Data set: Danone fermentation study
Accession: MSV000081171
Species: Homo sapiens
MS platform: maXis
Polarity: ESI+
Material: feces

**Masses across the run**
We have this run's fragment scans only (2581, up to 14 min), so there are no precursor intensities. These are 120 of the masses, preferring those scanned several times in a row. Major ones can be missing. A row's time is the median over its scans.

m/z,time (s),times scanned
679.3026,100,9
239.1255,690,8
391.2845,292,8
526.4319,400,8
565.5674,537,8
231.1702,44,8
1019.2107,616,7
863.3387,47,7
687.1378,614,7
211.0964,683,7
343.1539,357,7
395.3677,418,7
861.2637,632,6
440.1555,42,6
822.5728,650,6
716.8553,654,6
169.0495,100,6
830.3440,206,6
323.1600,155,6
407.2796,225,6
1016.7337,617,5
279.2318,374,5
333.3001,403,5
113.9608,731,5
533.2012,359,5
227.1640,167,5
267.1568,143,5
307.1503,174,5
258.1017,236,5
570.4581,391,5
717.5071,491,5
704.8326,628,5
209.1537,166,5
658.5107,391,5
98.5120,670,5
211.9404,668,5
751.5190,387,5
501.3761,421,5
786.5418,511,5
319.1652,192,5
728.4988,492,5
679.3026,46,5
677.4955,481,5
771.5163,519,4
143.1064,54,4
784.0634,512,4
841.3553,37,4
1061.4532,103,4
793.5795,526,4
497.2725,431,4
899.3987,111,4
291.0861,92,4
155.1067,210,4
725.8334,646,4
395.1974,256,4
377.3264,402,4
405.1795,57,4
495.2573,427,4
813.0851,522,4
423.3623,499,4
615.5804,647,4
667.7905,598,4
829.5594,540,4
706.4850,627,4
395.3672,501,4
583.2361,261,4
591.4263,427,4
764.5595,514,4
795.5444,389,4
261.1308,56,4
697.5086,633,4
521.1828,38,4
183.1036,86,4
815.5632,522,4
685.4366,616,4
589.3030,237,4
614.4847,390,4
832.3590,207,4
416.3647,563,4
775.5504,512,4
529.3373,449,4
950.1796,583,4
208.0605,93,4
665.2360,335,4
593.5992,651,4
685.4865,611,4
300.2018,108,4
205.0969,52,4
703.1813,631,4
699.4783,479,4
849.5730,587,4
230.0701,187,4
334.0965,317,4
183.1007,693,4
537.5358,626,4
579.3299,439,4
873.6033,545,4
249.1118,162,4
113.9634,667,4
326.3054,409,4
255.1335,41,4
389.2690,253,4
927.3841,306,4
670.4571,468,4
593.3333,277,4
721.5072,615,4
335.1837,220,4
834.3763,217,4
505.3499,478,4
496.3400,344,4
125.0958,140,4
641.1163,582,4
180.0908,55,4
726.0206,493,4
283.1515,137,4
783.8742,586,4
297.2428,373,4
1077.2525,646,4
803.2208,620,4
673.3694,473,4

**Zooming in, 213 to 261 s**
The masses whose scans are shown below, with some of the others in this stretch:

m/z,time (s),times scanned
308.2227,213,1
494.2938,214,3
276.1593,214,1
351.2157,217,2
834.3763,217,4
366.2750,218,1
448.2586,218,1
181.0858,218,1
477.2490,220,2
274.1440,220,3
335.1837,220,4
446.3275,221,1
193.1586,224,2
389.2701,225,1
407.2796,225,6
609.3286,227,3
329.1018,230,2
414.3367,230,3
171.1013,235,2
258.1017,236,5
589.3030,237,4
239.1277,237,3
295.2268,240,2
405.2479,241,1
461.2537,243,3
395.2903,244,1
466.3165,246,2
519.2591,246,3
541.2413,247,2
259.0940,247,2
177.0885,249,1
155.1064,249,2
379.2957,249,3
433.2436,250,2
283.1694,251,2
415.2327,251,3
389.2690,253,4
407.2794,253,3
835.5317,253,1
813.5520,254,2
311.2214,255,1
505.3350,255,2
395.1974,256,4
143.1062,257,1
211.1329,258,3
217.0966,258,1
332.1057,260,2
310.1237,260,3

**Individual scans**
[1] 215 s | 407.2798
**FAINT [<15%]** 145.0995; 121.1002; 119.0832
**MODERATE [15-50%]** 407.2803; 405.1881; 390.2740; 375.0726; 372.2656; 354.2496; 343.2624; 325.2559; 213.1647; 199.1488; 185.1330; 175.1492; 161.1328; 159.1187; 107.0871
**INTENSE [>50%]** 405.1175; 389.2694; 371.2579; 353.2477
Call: Composition C24H39O5+; not identified further.

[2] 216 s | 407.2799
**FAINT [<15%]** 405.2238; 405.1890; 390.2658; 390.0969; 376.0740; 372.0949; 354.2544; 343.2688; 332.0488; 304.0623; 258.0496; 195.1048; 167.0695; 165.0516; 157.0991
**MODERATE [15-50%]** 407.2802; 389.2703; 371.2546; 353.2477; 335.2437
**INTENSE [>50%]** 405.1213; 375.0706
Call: Composition C24H39O5+; not identified further. This scan alone may not settle the call. Some main peaks are unassigned, so the spectrum may be mixed.

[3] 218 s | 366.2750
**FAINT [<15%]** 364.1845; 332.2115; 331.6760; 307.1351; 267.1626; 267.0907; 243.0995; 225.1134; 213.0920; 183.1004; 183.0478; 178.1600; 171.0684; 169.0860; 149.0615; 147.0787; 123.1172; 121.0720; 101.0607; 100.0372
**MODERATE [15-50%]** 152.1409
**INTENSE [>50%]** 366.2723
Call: No confident match or formula.

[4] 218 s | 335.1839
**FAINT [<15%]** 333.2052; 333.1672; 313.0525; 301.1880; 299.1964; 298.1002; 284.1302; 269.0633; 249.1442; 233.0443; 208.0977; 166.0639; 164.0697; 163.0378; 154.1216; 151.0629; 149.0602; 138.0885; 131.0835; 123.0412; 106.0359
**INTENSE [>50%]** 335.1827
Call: Fragments with one fitting formula: 154.1216 C9H16NO+.

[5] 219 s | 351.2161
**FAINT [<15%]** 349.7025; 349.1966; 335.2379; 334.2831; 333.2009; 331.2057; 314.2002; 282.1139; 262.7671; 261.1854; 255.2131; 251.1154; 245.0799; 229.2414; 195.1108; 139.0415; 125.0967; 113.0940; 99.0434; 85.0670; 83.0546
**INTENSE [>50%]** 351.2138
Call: Tentative composition C20H31O5+.

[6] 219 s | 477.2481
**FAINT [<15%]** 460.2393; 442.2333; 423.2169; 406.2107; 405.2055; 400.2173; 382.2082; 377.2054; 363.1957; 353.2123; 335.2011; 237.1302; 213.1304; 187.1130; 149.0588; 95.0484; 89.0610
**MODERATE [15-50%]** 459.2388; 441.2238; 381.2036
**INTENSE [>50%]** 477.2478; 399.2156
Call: Composition C26H37O8+; not identified further. (p = 0.93).
Peaks:
  477.2478 precursor
  405.2055 C26H29O4+
  399.2156 C24H31O5+ (loss of C2H6O3)
  381.2036 C24H29O4+
  149.0588 C9H9O2+
  95.0484 C6H7O+

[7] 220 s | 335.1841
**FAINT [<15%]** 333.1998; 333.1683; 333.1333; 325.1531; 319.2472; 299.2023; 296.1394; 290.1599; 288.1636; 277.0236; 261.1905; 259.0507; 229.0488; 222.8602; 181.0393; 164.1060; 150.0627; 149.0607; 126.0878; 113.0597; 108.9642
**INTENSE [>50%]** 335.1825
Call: Fragments with one fitting formula: 164.1060 C10H14NO+, 113.0597 C6H9O2+.

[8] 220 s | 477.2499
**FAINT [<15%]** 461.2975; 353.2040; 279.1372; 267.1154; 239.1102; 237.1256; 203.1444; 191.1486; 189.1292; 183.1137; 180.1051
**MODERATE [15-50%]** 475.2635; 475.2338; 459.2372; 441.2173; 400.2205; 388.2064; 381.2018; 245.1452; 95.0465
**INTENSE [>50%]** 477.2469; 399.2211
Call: Tentative composition C26H37O8+. This scan alone may not settle the call.

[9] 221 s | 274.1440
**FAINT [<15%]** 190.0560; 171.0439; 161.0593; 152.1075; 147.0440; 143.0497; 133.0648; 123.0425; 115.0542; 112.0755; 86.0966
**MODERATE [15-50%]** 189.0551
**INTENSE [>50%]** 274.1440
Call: Composition C16H20NO3+; not identified further. This scan alone may not settle the call.

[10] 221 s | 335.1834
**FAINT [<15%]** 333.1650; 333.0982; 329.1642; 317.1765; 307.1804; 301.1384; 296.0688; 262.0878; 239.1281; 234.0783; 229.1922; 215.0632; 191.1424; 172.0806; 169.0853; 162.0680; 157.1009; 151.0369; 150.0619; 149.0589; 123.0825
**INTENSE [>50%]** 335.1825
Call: Tentative composition C17H28NaO5+. Another ion of the same compound would help confirm this.

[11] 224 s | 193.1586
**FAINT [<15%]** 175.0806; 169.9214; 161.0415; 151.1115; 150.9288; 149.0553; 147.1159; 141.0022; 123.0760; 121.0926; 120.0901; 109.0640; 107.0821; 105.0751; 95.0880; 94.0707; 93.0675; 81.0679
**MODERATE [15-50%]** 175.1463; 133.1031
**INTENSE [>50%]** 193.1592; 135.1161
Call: C13H21O+; most likely C13H20O as [M+H]+. No structure assigned. This scan alone may not settle the call. (p = 0.74).
Peaks:
  193.1592 precursor
  151.1115 C10H15O+ (loss of C3H6)
  147.1159 C11H15+ (loss of C2H6O)
  135.1161 C10H15+ (loss of C3H6O)
  109.0640 C7H9O+ (loss of C6H12)
Chance of each structure for C13H20O [M+H]+:
  0.09 Ionone, CC(=O)C=CC1C(C)=CCCC1(C)C
  0.05 1-(3-methyl-6-prop-1-en-2-ylcyclohex-2-en-1-yl)propan-2-one, C=C(C)C1CCC(C)=CC1CC(C)=O
  0.03 pseudoionone, CC(=O)C=CC=C(C)CCC=C(C)C
  0.83 not listed

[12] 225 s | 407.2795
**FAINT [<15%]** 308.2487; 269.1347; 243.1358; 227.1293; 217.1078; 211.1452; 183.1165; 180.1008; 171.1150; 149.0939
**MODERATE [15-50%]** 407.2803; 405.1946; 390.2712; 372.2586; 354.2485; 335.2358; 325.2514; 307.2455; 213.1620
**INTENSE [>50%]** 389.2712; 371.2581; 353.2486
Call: Composition C24H39O5+; not identified further. This scan alone may not settle the call.

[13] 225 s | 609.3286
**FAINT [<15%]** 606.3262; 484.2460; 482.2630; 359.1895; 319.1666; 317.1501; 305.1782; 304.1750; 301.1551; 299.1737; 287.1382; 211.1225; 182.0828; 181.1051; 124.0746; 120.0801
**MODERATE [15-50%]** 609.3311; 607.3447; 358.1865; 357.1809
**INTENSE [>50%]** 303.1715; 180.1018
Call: C33H45N4O7+; most likely C33H44N4O7 as [M+H]+. No structure assigned. (p = 0.79). Class: Tetrapyrroles and derivatives.
Peaks:
  609.3311 precursor
  484.2460 C31H34NO4+
  482.2630 C27H36N3O5+
  358.1865 C20H26N2O4+•
  303.1715 C20H21N3+•
  299.1737 C18H23N2O2+
  287.1382 C16H19N2O3+
  211.1225 C14H15N2+
  180.1018 C10H14NO2+
  124.0746 C7H10NO+
  120.0801 C8H10N+

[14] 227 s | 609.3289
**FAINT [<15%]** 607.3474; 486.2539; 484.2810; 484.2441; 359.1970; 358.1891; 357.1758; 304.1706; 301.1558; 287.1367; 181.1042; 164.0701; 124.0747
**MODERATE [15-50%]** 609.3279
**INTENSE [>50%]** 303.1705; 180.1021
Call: C33H45N4O7+; most likely C33H44N4O7 as [M+H]+. No structure assigned. (p = 0.83).
Peaks:
  609.3279 precursor
  358.1891 C23H24N3O+
  357.1758 C15H25N4O6+
  180.1021 C10H14NO2+
  164.0701 C9H10NO2+
  124.0747 C7H10NO+

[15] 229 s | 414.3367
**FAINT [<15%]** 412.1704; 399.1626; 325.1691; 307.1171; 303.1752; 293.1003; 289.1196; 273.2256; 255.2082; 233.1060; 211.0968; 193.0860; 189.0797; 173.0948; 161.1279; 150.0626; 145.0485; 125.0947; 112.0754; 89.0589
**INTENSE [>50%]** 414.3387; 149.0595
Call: Fragments with one fitting formula: 161.1279 C7H17N2O2+, 112.0754 C6H10NO+.

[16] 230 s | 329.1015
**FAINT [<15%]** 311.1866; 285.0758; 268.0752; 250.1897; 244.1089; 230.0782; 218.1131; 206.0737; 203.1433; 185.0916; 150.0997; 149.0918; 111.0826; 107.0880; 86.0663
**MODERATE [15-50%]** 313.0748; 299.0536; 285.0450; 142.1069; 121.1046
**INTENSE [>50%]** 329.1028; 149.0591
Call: C18H17O6+; most likely C18H16O6 as [M+H]+. No structure assigned.

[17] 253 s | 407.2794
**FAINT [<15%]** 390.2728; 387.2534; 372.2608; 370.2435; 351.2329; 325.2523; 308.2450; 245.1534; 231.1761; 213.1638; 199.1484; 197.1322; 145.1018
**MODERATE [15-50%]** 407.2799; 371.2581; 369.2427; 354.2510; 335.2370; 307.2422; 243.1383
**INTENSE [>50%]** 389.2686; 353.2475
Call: Tentatively 3-alpha-7-beta-12-keto, CC(CCC(=O)O)C1CCC2C3C(O)CC4CC(O)CCC4(C)C3CC(=O)C12C (C24H38O5, [M+H]+).

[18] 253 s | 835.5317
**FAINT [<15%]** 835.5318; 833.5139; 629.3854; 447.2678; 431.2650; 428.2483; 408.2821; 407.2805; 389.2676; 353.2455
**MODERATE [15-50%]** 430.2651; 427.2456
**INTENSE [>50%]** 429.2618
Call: Elutes with scan 17, and the two masses fit one molecule, C24H38O5, as [M+H]+ there and [2M+Na]+ here. That would make the ion C48H76NaO10+.
Peaks:
  835.5318 precursor
  447.2678 C33H35O+
  429.2618 C26H37O5+
  427.2456 C26H35O5+
  389.2676 C24H37O4+
  353.2455 C24H33O2+

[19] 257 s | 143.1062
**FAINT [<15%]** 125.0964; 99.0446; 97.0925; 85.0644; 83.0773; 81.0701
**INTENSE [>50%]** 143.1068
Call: C8H15O2+; most likely C8H14O2 as [M+H]+. No structure assigned. (p = 0.70).
Peaks:
  143.1068 precursor
  125.0964 C8H13O+ (loss of H2O)
  99.0446 C5H7O2+ (loss of C3H8)
  85.0644 C5H9O+ (loss of C3H6O)
  81.0701 C6H9+ (loss of C2H6O2)
Chance of each structure for C8H14O2 [M+H]+:
  0.29 CCCC1CCCC(=O)O1
  0.71 not listed

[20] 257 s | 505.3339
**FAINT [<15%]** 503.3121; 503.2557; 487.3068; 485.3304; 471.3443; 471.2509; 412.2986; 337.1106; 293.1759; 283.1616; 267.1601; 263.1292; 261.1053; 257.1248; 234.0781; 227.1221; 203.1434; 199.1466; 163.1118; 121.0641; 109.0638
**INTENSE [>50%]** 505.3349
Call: Composition C24H50NaO9+; not identified further. Another ion of the same compound would help confirm this.

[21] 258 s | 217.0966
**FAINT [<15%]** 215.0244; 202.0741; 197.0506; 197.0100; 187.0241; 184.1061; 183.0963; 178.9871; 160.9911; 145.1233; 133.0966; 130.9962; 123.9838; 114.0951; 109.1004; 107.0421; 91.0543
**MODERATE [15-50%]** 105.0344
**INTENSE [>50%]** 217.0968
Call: Composition C12H13N2O2+; not identified further. This scan alone may not settle the call.

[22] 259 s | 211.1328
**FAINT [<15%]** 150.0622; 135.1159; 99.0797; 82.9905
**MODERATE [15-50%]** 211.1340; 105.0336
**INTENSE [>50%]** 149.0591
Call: Composition C12H19O3+; not identified further. This scan alone may not settle the call. (p = 0.95).
Peaks:
  211.1340 precursor
  149.0591 C9H9O2+
  135.1159 C10H15+ (loss of C2H4O3)
  105.0336 C7H5O+
  99.0797 C6H11O+

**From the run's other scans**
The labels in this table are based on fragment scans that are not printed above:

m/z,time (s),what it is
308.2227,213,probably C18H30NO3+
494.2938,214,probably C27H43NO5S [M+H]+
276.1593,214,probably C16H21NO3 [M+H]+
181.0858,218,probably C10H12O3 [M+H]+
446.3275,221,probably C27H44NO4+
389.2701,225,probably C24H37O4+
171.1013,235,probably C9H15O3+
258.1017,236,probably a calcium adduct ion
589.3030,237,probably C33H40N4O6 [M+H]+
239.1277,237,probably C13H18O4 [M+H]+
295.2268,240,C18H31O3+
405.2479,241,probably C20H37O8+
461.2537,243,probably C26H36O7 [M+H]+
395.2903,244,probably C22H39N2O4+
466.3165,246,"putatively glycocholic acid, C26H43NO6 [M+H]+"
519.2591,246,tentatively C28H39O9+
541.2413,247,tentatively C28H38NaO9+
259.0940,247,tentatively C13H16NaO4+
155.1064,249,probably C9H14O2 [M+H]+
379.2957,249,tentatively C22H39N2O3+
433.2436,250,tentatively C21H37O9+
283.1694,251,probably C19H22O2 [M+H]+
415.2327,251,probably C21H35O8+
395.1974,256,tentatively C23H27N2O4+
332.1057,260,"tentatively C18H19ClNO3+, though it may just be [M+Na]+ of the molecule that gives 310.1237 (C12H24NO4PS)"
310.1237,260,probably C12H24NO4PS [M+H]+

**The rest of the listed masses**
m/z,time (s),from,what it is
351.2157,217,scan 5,tentatively C20H31O5+
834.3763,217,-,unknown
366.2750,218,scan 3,unknown
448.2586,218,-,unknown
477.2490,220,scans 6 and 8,C26H37O8+
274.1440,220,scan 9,probably C16H20NO3+
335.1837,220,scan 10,tentatively C17H28NaO5+
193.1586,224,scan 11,probably C13H20O [M+H]+
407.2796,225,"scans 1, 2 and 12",probably C24H39O5+
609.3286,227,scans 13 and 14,probably C33H44N4O7 [M+H]+
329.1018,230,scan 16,probably C18H16O6 [M+H]+
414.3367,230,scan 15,unknown
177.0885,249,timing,probably [M+Na]+ of the molecule that gives 155.1064 (C9H14O2)
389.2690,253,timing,probably [M+H-H2O]+ of the molecule that gives 407.2794 (tentatively 3-alpha-7-beta-12-keto)
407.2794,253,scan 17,"tentatively 3-alpha-7-beta-12-keto, C24H38O5 [M+H]+"
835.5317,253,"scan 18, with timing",probably [2M+Na]+ of the molecule that gives 407.2794 (tentatively 3-alpha-7-beta-12-keto)
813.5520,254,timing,probably [2M+H]+ of the molecule that gives 407.2794 (tentatively 3-alpha-7-beta-12-keto)
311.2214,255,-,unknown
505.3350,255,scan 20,probably C24H50NaO9+
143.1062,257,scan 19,probably C8H14O2 [M+H]+
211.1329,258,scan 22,probably C12H19O3+
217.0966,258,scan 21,probably C12H13N2O2+

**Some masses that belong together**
- At 249 s, 2 masses probably come from one molecule, C9H14O2: 155.1064 [M+H]+ and 177.0885 [M+Na]+.
- At 253 s, 4 masses probably come from one molecule, tentatively 3-alpha-7-beta-12-keto (C24H38O5): 407.2794 [M+H]+, 389.2690 [M+H-H2O]+, 813.5520 [2M+H]+ and 835.5317 [2M+Na]+.